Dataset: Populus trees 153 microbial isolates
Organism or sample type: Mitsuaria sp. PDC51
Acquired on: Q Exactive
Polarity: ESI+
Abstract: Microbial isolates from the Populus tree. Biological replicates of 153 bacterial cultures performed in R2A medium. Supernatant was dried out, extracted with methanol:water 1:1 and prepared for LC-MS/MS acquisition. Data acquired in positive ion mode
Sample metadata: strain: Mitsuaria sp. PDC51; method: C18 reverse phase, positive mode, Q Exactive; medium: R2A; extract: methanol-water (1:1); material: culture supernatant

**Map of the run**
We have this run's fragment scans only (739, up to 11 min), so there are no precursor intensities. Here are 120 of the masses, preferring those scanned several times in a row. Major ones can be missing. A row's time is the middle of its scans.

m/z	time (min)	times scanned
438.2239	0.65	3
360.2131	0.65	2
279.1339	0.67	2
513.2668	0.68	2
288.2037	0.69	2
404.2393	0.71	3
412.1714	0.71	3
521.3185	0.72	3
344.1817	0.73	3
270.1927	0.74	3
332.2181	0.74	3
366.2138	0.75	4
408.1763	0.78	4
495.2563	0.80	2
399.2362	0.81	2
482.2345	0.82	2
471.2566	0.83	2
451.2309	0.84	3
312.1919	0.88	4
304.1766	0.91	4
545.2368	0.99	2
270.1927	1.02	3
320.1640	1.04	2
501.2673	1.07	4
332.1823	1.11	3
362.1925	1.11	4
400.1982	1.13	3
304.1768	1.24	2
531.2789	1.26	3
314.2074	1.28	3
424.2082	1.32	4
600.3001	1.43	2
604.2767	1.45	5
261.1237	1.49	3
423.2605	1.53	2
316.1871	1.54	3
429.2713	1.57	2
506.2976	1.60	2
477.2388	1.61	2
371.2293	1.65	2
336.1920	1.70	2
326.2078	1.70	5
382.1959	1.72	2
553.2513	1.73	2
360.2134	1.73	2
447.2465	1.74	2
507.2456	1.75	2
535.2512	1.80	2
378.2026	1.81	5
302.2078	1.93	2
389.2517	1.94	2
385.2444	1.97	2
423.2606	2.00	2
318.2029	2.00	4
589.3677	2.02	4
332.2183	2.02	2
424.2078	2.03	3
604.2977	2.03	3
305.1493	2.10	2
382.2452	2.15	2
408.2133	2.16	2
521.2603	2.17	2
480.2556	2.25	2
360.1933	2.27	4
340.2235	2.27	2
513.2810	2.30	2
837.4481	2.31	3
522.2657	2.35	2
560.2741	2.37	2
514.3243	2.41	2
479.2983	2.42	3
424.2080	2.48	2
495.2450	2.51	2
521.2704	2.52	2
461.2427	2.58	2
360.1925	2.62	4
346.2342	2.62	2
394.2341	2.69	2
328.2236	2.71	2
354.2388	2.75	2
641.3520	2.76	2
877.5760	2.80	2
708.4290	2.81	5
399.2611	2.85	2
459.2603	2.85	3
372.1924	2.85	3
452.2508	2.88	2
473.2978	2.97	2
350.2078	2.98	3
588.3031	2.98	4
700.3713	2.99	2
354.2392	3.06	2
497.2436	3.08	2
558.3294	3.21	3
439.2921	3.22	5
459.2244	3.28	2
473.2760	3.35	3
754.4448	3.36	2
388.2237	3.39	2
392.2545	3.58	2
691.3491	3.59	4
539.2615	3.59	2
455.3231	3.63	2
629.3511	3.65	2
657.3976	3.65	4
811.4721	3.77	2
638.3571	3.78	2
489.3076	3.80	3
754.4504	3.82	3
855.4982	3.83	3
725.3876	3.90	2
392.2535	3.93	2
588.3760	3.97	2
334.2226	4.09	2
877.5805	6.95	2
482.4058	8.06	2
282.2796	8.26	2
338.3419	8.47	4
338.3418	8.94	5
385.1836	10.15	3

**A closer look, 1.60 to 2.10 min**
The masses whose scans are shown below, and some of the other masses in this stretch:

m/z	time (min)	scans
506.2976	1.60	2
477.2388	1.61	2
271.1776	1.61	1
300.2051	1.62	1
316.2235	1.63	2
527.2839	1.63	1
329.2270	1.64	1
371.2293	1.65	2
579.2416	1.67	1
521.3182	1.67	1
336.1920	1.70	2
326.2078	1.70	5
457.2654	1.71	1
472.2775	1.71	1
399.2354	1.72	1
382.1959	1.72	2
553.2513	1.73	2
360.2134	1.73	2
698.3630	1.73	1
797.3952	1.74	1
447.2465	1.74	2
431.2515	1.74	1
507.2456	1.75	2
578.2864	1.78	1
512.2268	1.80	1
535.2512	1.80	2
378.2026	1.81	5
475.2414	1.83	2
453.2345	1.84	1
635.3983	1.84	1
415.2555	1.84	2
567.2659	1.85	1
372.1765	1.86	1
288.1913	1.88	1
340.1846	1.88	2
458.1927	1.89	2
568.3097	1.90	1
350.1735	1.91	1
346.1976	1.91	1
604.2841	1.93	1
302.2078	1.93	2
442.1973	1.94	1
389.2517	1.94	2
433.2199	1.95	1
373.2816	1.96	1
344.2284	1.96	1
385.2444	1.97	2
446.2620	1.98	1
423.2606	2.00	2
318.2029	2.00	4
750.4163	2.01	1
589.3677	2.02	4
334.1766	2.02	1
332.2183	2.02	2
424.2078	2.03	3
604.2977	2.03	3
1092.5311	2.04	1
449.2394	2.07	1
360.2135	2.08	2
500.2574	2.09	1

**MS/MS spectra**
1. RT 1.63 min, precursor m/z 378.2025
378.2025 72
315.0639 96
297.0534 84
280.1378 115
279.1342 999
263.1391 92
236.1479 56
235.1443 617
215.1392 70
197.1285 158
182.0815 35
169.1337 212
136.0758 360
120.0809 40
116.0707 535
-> Ion C19H28N3O5+, likely [M+H]+ of C19H27N3O5; structure open. (p = 0.98). Class: Carboxylic acids and derivatives.
Peak formulas, by exact mass:
  378.2025 C19H28N3O5+ precursor
  279.1342 C14H19N2O4+ loss of C5H9NO
  263.1391 C14H19N2O3+
  235.1443 C13H19N2O2+
  215.1392 C10H19N2O3+
  197.1285 C10H17N2O2+
  169.1337 C9H17N2O+
  136.0758 C8H10NO+
  116.0707 C5H10NO2+
Chance of each structure for C19H27N3O5 [M+H]+:
  Val-Tyr-Pro, CC(C)C(N)C(=O)NC(Cc1ccc(O)cc1)C(=O)N1CCCC1C(=O)O, p=0.12
  Val-Pro-Tyr, CC(C)C(N)C(=O)N1CCCC1C(=O)NC(Cc1ccc(O)cc1)C(=O)O, p=0.07
  something else, p=0.81

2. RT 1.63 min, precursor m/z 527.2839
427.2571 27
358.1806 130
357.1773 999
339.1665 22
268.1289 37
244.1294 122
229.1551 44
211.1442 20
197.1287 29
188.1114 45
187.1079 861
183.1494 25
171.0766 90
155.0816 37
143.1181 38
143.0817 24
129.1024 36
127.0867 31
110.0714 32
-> Ion C23H39N6O8+, likely [M+H]+ of C23H38N6O8; structure open. (p = 0.95).
Peak formulas, by exact mass:
  357.1773 C15H25N4O6+
  244.1294 C10H18N3O4+
  229.1551 C11H21N2O3+
  187.1079 C8H15N2O3+
  171.0766 C7H11N2O3+
Chance of each structure for C23H38N6O8 [M+H]+:
  CC(C)CC(NC(=O)CN)C(=O)N1CC(O)CC1C(=O)NCC(=O)N1CCCC1C(=O)NC(C)C(=O)O (in silico), p=0.08
  CCC(C)C(NC(=O)CN)C(=O)N1CC(O)CC1C(=O)NCC(=O)N1CCCC1C(=O)NC(C)C(=O)O (in silico), p=0.04
  something else, p=0.88

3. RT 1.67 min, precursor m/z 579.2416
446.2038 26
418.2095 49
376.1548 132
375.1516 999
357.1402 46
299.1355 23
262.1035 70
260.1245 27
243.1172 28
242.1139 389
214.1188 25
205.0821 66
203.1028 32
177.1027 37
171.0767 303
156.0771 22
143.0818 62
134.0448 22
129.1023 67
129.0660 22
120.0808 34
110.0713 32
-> Ion C25H35N6O10+, likely [M+H]+ of C25H34N6O10; structure open. (p = 0.92). Class: Carboxylic acids and derivatives.
Peak formulas, by exact mass:
  418.2095 C20H28N5O5+
  375.1516 C14H23N4O8+
  357.1402 C14H21N4O7+
  262.1035 C9H16N3O6+
  242.1139 C10H16N3O4+
  205.0821 C7H13N2O5+
  171.0767 C7H11N2O3+
  143.0818 C6H11N2O2+
Chance of each structure for C25H34N6O10 [M+H]+:
  CC(NC(=O)CNC(=O)C1CC(O)CN1C(=O)C(Cc1ccccc1)NC(=O)CN)C(=O)NC(CC(=O)O)C(=O)O (in silico), p=0.22
  something else, p=0.78

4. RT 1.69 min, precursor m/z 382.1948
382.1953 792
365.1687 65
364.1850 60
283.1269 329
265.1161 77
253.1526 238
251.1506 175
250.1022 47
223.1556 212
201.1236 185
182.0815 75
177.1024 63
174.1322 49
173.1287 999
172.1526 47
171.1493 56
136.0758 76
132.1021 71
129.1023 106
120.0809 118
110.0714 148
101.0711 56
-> Ion C16H29N3NaO6+, likely [M+Na]+ of C16H29N3O6; structure open. (p = 0.97).
Peak formulas, by exact mass:
  382.1953 C16H29N3NaO6+ precursor
  365.1687 C16H26N2NaO6+ loss of NH3
  364.1850 C16H27N3NaO5+ loss of H2O
  283.1269 C11H20N2NaO5+ loss of C5H9NO
  265.1161 C11H18N2NaO4+
  253.1526 C11H22N2NaO3+
  201.1236 C9H17N2O3+
  182.0815 C9H12NO3+
  177.1024 C10H13N2O+
  173.1287 C8H17N2O2+
  171.1493 C9H19N2O+
  136.0758 C8H10NO+
  132.1021 C6H14NO2+
  110.0714 C5H8N3+
  101.0711 C4H9N2O+

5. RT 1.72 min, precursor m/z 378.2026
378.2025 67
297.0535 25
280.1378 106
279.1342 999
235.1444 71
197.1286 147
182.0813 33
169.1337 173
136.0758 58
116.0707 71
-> [M+H]+ of C19H27N3O5; a weak lead is Val-Pro-Tyr, CC(C)C(N)C(=O)N1CCCC1C(=O)NC(Cc1ccc(O)cc1)C(=O)O or something close to it. (p = 0.65). Class: Carboxylic acids and derivatives.
Peak formulas, by exact mass:
  378.2025 C19H28N3O5+ precursor
  279.1342 C14H19N2O4+ loss of C5H9NO
  235.1444 C13H19N2O2+
  197.1286 C10H17N2O2+
  169.1337 C9H17N2O+
  136.0758 C8H10NO+
  116.0707 C5H10NO2+

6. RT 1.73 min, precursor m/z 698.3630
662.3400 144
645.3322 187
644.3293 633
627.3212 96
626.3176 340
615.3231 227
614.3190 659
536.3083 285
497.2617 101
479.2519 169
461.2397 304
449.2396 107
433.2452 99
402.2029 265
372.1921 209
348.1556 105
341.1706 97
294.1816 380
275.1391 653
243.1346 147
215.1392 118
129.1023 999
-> No formula scored well. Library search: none.

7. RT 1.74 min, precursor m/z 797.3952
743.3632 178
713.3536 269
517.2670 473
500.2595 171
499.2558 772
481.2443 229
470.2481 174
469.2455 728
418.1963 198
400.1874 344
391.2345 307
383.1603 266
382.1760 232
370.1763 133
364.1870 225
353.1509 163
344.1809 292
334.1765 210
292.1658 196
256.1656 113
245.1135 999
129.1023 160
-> Mass differences fit 3 H2O to 743.3632. No formula scored well. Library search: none.

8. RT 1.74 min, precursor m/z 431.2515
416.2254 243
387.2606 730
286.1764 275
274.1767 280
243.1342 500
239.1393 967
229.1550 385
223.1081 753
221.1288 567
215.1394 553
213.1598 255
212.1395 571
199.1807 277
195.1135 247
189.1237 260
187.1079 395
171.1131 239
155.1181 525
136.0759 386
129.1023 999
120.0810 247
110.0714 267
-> Best ion formula, uncertain: C19H35N4O7+. This scan alone may not settle the call. (p = 0.69).
Peak formulas, by exact mass:
  416.2254 C18H32N4O7+•
  387.2606 C18H35N4O5+ loss of CO2
  286.1764 C13H24N3O4+
  274.1767 C12H24N3O4+
  243.1342 C11H19N2O4+
  239.1393 C12H19N2O3+
  229.1550 C11H21N2O3+
  223.1081 C11H15N2O3+
  221.1288 C12H17N2O2+
  215.1394 C10H19N2O3+
  213.1598 C11H21N2O2+
  212.1395 C10H18N3O2+
  199.1807 C11H23N2O+
  195.1135 C10H15N2O2+
  189.1237 C8H17N2O3+
  187.1079 C8H15N2O3+
  171.1131 C8H15N2O2+
  155.1181 C8H15N2O+
  136.0759 C8H10NO+
  110.0714 C5H8N3+

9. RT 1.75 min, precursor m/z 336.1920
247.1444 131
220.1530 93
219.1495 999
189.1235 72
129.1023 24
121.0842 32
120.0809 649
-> [M+H]+ of C17H25N3O4; a weak lead is Phe-Val-Ala, CC(NC(=O)C(NC(=O)C(N)Cc1ccccc1)C(C)C)C(=O)O or something close to it. (p = 0.51).
Peak formulas, by exact mass:
  247.1444 C14H19N2O2+ loss of C3H7NO2
  219.1495 C13H19N2O+
  189.1235 C8H17N2O3+
Chance of each structure for C17H25N3O4 [M+H]+:
  Phe-Val-Ala, CC(NC(=O)C(NC(=O)C(N)Cc1ccccc1)C(C)C)C(=O)O, p=0.35
  something else, p=0.65

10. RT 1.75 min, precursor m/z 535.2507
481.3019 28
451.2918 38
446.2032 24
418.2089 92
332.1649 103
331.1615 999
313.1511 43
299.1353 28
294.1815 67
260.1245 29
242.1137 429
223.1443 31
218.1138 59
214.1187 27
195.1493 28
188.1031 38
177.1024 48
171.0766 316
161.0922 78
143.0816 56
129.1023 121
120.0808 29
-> Ion C24H35N6O8+, likely [M+H]+ of C24H34N6O8; structure open. (p = 0.98). Class: Carboxylic acids and derivatives.
Peak formulas, by exact mass:
  418.2089 C20H28N5O5+
  331.1615 C13H23N4O6+
  313.1511 C13H21N4O5+
  294.1815 C15H24N3O3+
  242.1137 C10H16N3O4+
  218.1138 C8H16N3O4+
  177.1024 C10H13N2O+
  171.0766 C7H11N2O3+
  161.0922 C6H13N2O3+
  143.0816 C6H11N2O2+

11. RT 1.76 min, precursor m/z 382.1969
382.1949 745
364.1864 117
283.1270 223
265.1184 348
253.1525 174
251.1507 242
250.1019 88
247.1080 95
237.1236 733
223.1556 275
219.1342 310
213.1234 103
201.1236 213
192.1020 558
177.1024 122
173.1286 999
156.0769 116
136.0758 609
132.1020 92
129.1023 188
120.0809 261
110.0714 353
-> Best ion formula, uncertain: C16H29N3NaO6+. (p = 0.61).
Peak formulas, by exact mass:
  382.1949 C16H29N3NaO6+ precursor
  283.1270 C11H20N2NaO5+ loss of C5H9NO
  265.1184 C13H17N2O4+
  253.1525 C11H22N2NaO3+
  250.1019 C6H17N3NaO6+
  247.1080 C13H15N2O3+
  237.1236 C12H17N2O3+
  219.1342 C9H19N2O4+
  213.1234 C10H17N2O3+
  201.1236 C9H17N2O3+
  192.1020 C11H14NO2+
  177.1024 C10H13N2O+
  173.1286 C8H17N2O2+
  156.0769 C6H10N3O2+
  136.0758 C8H10NO+
  132.1020 C6H14NO2+
  110.0714 C5H8N3+

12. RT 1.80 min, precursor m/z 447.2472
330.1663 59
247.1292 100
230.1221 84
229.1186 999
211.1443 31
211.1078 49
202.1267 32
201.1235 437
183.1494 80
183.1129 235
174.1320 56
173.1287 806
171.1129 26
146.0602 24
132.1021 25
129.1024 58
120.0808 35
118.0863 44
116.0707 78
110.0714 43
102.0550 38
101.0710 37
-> Low-mass fragments fit 173.1287 C8H17N2O2+, 116.0707 C5H10NO2+. No formula scored well. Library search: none.

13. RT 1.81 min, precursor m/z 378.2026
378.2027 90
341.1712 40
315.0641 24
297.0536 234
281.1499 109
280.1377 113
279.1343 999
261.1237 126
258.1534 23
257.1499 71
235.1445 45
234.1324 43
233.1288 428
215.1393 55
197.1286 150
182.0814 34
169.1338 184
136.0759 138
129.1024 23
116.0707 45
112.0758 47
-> [M+H]+ of C19H27N3O5; a weak lead is Pro-Tyr-Val, CC(C)C(NC(=O)C(Cc1ccc(O)cc1)NC(=O)C1CCCN1)C(=O)O or something close to it. (p = 0.52).
Peak formulas, by exact mass:
  378.2027 C19H28N3O5+ precursor
  281.1499 C14H21N2O4+ loss of C5H7NO
  279.1343 C14H19N2O4+ loss of C5H9NO
  261.1237 C14H17N2O3+
  257.1499 C12H21N2O4+
  235.1445 C13H19N2O2+
  233.1288 C13H17N2O2+
  215.1393 C10H19N2O3+
  197.1286 C10H17N2O2+
  169.1338 C9H17N2O+
  136.0759 C8H10NO+
  116.0707 C5H10NO2+
  112.0758 C6H10NO+
Chance of each structure for C19H27N3O5 [M+H]+:
  Pro-Tyr-Val, CC(C)C(NC(=O)C(Cc1ccc(O)cc1)NC(=O)C1CCCN1)C(=O)O, p=0.33
  something else, p=0.67

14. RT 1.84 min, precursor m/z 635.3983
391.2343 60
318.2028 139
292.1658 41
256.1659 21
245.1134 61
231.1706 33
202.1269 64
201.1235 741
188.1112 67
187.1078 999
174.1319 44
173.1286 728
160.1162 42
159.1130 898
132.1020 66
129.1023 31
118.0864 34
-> Ion formula C28H55N6O10+; adduct and structure open. (p = 0.98).
Peak formulas, by exact mass:
  391.2343 C19H35O8+
  318.2028 C14H28N3O5+
  292.1658 C15H22N3O3+
  245.1134 C10H17N2O5+
  201.1235 C9H17N2O3+
  187.1078 C8H15N2O3+
  173.1286 C8H17N2O2+
  159.1130 C7H15N2O2+
  132.1020 C6H14NO2+

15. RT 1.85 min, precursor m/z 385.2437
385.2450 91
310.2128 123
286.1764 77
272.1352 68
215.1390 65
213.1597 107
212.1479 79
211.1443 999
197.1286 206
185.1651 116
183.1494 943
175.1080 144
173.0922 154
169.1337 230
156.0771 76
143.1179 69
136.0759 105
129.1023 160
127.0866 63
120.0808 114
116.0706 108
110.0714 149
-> Best ion formula, uncertain: C18H33N4O5+. This scan alone may not settle the call. (p = 0.61).
Peak formulas, by exact mass:
  385.2450 C18H33N4O5+ precursor
  310.2128 C16H28N3O3+ loss of C2H5NO2
  286.1764 C13H24N3O4+ loss of C5H9NO
  215.1390 C10H19N2O3+
  213.1597 C11H21N2O2+
  211.1443 C11H19N2O2+
  197.1286 C10H17N2O2+
  185.1651 C10H21N2O+
  183.1494 C10H19N2O+
  175.1080 C7H15N2O3+
  173.0922 C7H13N2O3+
  169.1337 C9H17N2O+
  156.0771 C6H10N3O2+
  143.1179 C7H15N2O+
  136.0759 C8H10NO+
  127.0866 C6H11N2O+
  116.0706 C5H10NO2+
  110.0714 C5H8N3+

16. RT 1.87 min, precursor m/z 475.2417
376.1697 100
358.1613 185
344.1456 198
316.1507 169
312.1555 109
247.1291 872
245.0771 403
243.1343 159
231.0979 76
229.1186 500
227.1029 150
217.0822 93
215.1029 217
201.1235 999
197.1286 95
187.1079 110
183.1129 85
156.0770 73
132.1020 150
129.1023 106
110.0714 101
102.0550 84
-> Ion C20H35N4O9+, likely [M+H]+ of C20H34N4O9; structure open. This scan alone may not settle the call. (p = 0.79).
Peak formulas, by exact mass:
  358.1613 C15H24N3O7+
  344.1456 C14H22N3O7+
  316.1507 C13H22N3O6+
  312.1555 C14H22N3O5+
  247.1291 C10H19N2O5+
  245.0771 C9H13N2O6+
  243.1343 C11H19N2O4+
  231.0979 C9H15N2O5+
  229.1186 C10H17N2O4+
  227.1029 C10H15N2O4+
  217.0822 C8H13N2O5+
  215.1029 C9H15N2O4+
  201.1235 C9H17N2O3+
  197.1286 C10H17N2O2+
  187.1079 C8H15N2O3+
  183.1129 C9H15N2O2+
  156.0770 C6H10N3O2+
  132.1020 C6H14NO2+
  110.0714 C5H8N3+
  102.0550 C4H8NO2+

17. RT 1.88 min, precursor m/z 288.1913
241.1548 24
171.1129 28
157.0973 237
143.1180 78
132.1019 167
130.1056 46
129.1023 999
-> Ion C13H26N3O4+, likely [M+H]+ of C13H25N3O4; structure open. (p = 0.96). Class: Carboxylic acids and derivatives.
Peak formulas, by exact mass:
  157.0973 C7H13N2O2+
  143.1180 C7H15N2O+
  132.1019 C6H14NO2+
Chance of each structure for C13H25N3O4 [M+H]+:
  Gly-Val-Leu, CC(C)CC(NC(=O)C(NC(=O)CN)C(C)C)C(=O)O, p=0.32
  Gly-Val-Ile, CCC(C)C(NC(=O)C(NC(=O)CN)C(C)C)C(=O)O, p=0.07
  something else, p=0.61

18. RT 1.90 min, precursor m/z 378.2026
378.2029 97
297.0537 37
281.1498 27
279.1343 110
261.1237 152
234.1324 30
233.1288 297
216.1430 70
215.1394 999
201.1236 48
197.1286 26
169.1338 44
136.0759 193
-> [M+H]+ of C19H27N3O5; probably Tyr-Pro-Val, CC(C)C(NC(=O)C1CCCN1C(=O)C(N)Cc1ccc(O)cc1)C(=O)O or a near isomer. (p = 0.73). Class: Carboxylic acids and derivatives.
Peak formulas, by exact mass:
  378.2029 C19H28N3O5+ precursor
  279.1343 C14H19N2O4+ loss of C5H9NO
  261.1237 C14H17N2O3+
  233.1288 C13H17N2O2+
  215.1394 C10H19N2O3+
  201.1236 C9H17N2O3+
  169.1338 C9H17N2O+
  136.0759 C8H10NO+

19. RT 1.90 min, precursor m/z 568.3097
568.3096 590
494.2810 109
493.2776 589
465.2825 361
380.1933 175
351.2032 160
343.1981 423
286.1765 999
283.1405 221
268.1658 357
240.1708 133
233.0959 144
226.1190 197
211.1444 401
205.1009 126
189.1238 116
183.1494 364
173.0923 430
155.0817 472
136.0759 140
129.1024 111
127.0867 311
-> Ion C25H42N7O8+, likely [M+H]+ of C25H41N7O8; structure open. (p = 0.95). Class: Polypeptides.
Peak formulas, by exact mass:
  568.3096 C25H42N7O8+ precursor
  493.2776 C23H37N6O6+ loss of C2H5NO2
  465.2825 C22H37N6O5+
  380.1933 C17H26N5O5+
  351.2032 C17H27N4O4+
  343.1981 C15H27N4O5+
  286.1765 C13H24N3O4+
  283.1405 C12H19N4O4+
  268.1658 C13H22N3O3+
  240.1708 C12H22N3O2+
  233.0959 C17H13O+
  226.1190 C10H16N3O3+
  211.1444 C11H19N2O2+
  205.1009 C16H13+
  189.1238 C8H17N2O3+
  183.1494 C10H19N2O+
  173.0923 C7H13N2O3+
  155.0817 C7H11N2O2+
  136.0759 C8H10NO+
  127.0867 C6H11N2O+

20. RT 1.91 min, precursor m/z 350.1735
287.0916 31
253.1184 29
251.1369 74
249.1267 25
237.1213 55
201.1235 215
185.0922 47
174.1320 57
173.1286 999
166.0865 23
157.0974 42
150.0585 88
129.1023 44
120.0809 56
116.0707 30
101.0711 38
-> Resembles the [M+H]+ spectrum of Leu-met (CSCCC(NC(=O)C(N)CC(C)C)C(=O)O, m/z 263.1424); the precursor differs by +C3H5NO2. That gives C14H27N3O5S ([M+H]+). The formula is firmer than the structure.
Peak formulas, by exact mass:
  173.1286 C8H17N2O2+
  157.0974 C7H13N2O2+
  150.0585 C5H12NO2S+
  116.0707 C5H10NO2+

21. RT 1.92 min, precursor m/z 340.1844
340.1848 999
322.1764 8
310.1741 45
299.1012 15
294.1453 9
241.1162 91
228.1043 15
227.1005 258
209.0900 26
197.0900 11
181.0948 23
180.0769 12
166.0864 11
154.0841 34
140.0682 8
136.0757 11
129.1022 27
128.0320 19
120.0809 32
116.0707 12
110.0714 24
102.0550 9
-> Ion C14H27N3NaO5+, likely [M+Na]+ of C14H27N3O5; structure open. (p = 0.99).
Peak formulas, by exact mass:
  340.1848 C14H27N3NaO5+ precursor
  310.1741 C13H25N3NaO4+ loss of CH2O
  241.1162 C9H18N2NaO4+ loss of C5H9NO
  227.1005 C8H16N2NaO4+
  209.0900 C8H14N2NaO3+
  197.0900 C7H14N2NaO3+
  181.0948 C7H14N2NaO2+
  180.0769 C8H10N3O2+
  166.0864 C9H12NO2+
  154.0841 C6H13NNaO2+
  136.0757 C8H10NO+
  128.0320 C3H7NNaO3+
  116.0707 C5H10NO2+
  110.0714 C5H8N3+

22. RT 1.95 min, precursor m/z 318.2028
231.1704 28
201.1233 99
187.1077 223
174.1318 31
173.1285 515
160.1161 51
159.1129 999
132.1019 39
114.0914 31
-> Ion C14H28N3O5+, likely [M+H]+ of C14H27N3O5; structure open. (p = 1.00). Class: Carboxylic acids and derivatives.
Peak formulas, by exact mass:
  201.1233 C9H17N2O3+
  187.1077 C8H15N2O3+
  173.1285 C8H17N2O2+
  159.1129 C7H15N2O2+
Chance of each structure for C14H27N3O5 [M+H]+:
  Ser-Val-Leu, CC(C)CC(NC(=O)C(NC(=O)C(N)CO)C(C)C)C(=O)O, p=0.25
  Ser-Val-Ile, CCC(C)C(NC(=O)C(NC(=O)C(N)CO)C(C)C)C(=O)O, p=0.12
  something else, p=0.63

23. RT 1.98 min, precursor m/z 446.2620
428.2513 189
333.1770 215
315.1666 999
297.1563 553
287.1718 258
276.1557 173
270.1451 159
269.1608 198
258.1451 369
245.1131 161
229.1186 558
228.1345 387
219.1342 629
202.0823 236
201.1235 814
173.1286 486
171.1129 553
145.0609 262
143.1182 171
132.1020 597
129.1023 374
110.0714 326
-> Ion C19H36N5O7+, likely [M+H]+ of C19H35N5O7; structure open. (p = 0.96). Class: Polypeptides.
Peak formulas, by exact mass:
  428.2513 C19H34N5O6+ loss of H2O
  333.1770 C13H25N4O6+
  315.1666 C13H23N4O5+
  297.1563 C13H21N4O4+
  287.1718 C12H23N4O4+
  276.1557 C11H22N3O5+
  270.1451 C12H20N3O4+
  269.1608 C12H21N4O3+
  258.1451 C11H20N3O4+
  245.1131 C10H17N2O5+
  229.1186 C10H17N2O4+
  228.1345 C10H18N3O3+
  219.1342 C9H19N2O4+
  202.0823 C7H12N3O4+
  201.1235 C9H17N2O3+
  173.1286 C8H17N2O2+
  171.1129 C8H15N2O2+
  145.0609 C5H9N2O3+
  143.1182 C7H15N2O+
  132.1020 C6H14NO2+
  110.0714 C5H8N3+

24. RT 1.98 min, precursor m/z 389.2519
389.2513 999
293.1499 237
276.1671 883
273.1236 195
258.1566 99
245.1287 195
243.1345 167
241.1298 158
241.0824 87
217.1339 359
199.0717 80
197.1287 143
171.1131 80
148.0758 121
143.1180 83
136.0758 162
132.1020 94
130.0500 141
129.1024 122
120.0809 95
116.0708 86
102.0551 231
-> Best ion formula, uncertain: C16H33N6O5+. (p = 0.76).
Peak formulas, by exact mass:
  389.2513 C16H33N6O5+ precursor
  276.1671 C10H22N5O4+
  258.1566 C10H20N5O3+
  245.1287 C14H17N2O2+
  243.1345 C11H19N2O4+
  241.1298 C10H17N4O3+
  217.1339 C13H17N2O+
  199.0717 C8H11N2O4+
  197.1287 C10H17N2O2+
  171.1131 C8H15N2O2+
  148.0758 C9H10NO+
  143.1180 C7H15N2O+
  136.0758 C8H10NO+
  132.1020 C6H14NO2+
  130.0500 C5H8NO3+
  116.0708 C5H10NO2+
  102.0551 C4H8NO2+

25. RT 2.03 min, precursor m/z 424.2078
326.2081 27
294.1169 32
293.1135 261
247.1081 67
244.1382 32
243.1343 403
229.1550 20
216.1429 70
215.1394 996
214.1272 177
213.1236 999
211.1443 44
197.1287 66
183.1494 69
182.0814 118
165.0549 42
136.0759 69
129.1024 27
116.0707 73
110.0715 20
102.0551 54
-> [M+H]+ of C20H29N3O7; a weak lead is Ile-Tyr-Glu, CCC(C)C(N)C(=O)NC(Cc1ccc(O)cc1)C(=O)NC(CCC(=O)O)C(=O)O or something close to it. (p = 0.52).
Peak formulas, by exact mass:
  293.1135 C14H17N2O5+
  247.1081 C13H15N2O3+
  243.1343 C11H19N2O4+
  215.1394 C10H19N2O3+
  213.1236 C10H17N2O3+
  211.1443 C11H19N2O2+
  197.1287 C10H17N2O2+
  183.1494 C10H19N2O+
  182.0814 C9H12NO3+
  165.0549 C9H9O3+
  136.0759 C8H10NO+
  116.0707 C5H10NO2+
  102.0551 C4H8NO2+

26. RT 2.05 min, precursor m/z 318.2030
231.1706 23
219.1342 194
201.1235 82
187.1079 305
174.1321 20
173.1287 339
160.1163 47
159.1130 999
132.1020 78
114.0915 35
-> Ion C14H28N3O5+, likely [M+H]+ of C14H27N3O5; structure open. (p = 1.00). Class: Carboxylic acids and derivatives.
Peak formulas, by exact mass:
  219.1342 C9H19N2O4+ loss of C5H9NO
  201.1235 C9H17N2O3+
  187.1079 C8H15N2O3+
  173.1287 C8H17N2O2+
  159.1130 C7H15N2O2+
  132.1020 C6H14NO2+
Chance of each structure for C14H27N3O5 [M+H]+:
  Ser-Val-Leu, CC(C)CC(NC(=O)C(NC(=O)C(N)CO)C(C)C)C(=O)O, p=0.25
  Ser-Val-Ile, CCC(C)C(NC(=O)C(NC(=O)C(N)CO)C(C)C)C(=O)O, p=0.12
  something else, p=0.63

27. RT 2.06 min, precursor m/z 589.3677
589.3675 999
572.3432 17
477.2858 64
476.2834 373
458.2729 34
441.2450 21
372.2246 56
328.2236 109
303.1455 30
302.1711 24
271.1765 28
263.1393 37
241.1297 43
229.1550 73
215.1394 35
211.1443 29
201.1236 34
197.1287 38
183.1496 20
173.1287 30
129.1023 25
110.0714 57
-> Ion C25H49N8O8+, likely [M+H]+ of C25H48N8O8; structure open. (p = 0.87).
Peak formulas, by exact mass:
  589.3675 C25H49N8O8+ precursor
  476.2834 C19H38N7O7+
  458.2729 C19H36N7O6+
  441.2450 C19H33N6O6+
  372.2246 C16H30N5O5+
  328.2236 C16H30N3O4+
  303.1455 C15H19N4O3+
  302.1711 C13H24N3O5+
  271.1765 C12H23N4O3+
  263.1393 C14H19N2O3+
  241.1297 C10H17N4O3+
  229.1550 C11H21N2O3+
  215.1394 C10H19N2O3+
  211.1443 C11H19N2O2+
  201.1236 C9H17N2O3+
  197.1287 C10H17N2O2+
  183.1496 C10H19N2O+
  173.1287 C8H17N2O2+
  110.0714 C5H8N3+

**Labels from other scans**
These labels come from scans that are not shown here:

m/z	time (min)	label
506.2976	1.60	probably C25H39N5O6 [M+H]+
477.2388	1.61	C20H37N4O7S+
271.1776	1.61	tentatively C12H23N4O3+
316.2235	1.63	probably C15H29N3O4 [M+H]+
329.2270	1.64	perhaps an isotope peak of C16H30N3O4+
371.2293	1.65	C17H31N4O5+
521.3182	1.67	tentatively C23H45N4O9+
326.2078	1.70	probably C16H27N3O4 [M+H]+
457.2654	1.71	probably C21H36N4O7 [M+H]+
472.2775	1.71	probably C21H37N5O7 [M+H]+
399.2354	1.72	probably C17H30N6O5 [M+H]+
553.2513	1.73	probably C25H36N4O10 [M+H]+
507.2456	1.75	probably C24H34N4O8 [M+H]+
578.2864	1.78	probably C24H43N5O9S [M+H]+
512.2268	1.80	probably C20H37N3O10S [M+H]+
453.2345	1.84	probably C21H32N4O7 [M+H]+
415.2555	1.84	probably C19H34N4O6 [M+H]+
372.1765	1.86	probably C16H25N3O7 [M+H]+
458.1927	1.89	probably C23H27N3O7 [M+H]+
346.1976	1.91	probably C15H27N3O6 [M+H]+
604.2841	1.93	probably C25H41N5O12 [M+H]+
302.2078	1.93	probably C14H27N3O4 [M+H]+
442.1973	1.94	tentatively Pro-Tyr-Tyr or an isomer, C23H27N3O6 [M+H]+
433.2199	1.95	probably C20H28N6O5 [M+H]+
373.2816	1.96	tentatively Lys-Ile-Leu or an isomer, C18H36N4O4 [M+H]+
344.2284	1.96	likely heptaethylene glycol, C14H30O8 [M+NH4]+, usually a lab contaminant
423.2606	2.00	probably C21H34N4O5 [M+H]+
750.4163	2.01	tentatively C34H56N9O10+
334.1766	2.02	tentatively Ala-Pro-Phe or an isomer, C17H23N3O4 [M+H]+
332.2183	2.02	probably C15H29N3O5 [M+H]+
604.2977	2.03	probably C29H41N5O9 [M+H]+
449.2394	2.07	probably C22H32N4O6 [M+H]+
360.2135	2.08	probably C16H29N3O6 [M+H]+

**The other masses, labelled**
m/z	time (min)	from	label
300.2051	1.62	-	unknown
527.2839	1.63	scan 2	probably C23H38N6O8 [M+H]+
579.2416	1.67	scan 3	probably C25H34N6O10 [M+H]+
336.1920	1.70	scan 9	tentatively Phe-Val-Ala or an isomer, C17H25N3O4 [M+H]+
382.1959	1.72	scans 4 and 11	probably C16H29N3O6 [M+Na]+
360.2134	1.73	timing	probably [M+H]+ of the molecule that gives 382.1959 (C16H29N3O6)
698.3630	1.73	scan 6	unknown
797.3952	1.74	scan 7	unknown
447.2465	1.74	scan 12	unknown
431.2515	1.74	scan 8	tentatively C19H35N4O7+
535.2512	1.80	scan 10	probably C24H34N6O8 [M+H]+
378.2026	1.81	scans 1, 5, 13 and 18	likely Tyr-Pro-Val or an isomer, C19H27N3O5 [M+H]+
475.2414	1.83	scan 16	probably C20H34N4O9 [M+H]+
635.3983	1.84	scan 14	C28H55N6O10+
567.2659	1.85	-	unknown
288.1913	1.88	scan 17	probably C13H25N3O4 [M+H]+
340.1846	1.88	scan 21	probably C14H27N3O5 [M+Na]+
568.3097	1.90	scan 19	probably C25H41N7O8 [M+H]+
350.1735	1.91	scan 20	probably C14H27N3O5S [M+H]+
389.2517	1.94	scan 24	tentatively C16H33N6O5+
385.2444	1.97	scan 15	tentatively C18H33N4O5+
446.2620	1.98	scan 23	probably C19H35N5O7 [M+H]+
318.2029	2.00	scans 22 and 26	probably C14H27N3O5 [M+H]+
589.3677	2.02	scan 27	probably C25H48N8O8 [M+H]+
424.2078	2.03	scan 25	tentatively Ile-Tyr-Glu or an isomer, C20H29N3O7 [M+H]+
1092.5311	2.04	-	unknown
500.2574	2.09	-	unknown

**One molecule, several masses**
- At 1.72 min, 2 masses probably come from one molecule, C16H29N3O6: 382.1959 [M+Na]+ and 360.2134 [M+H]+.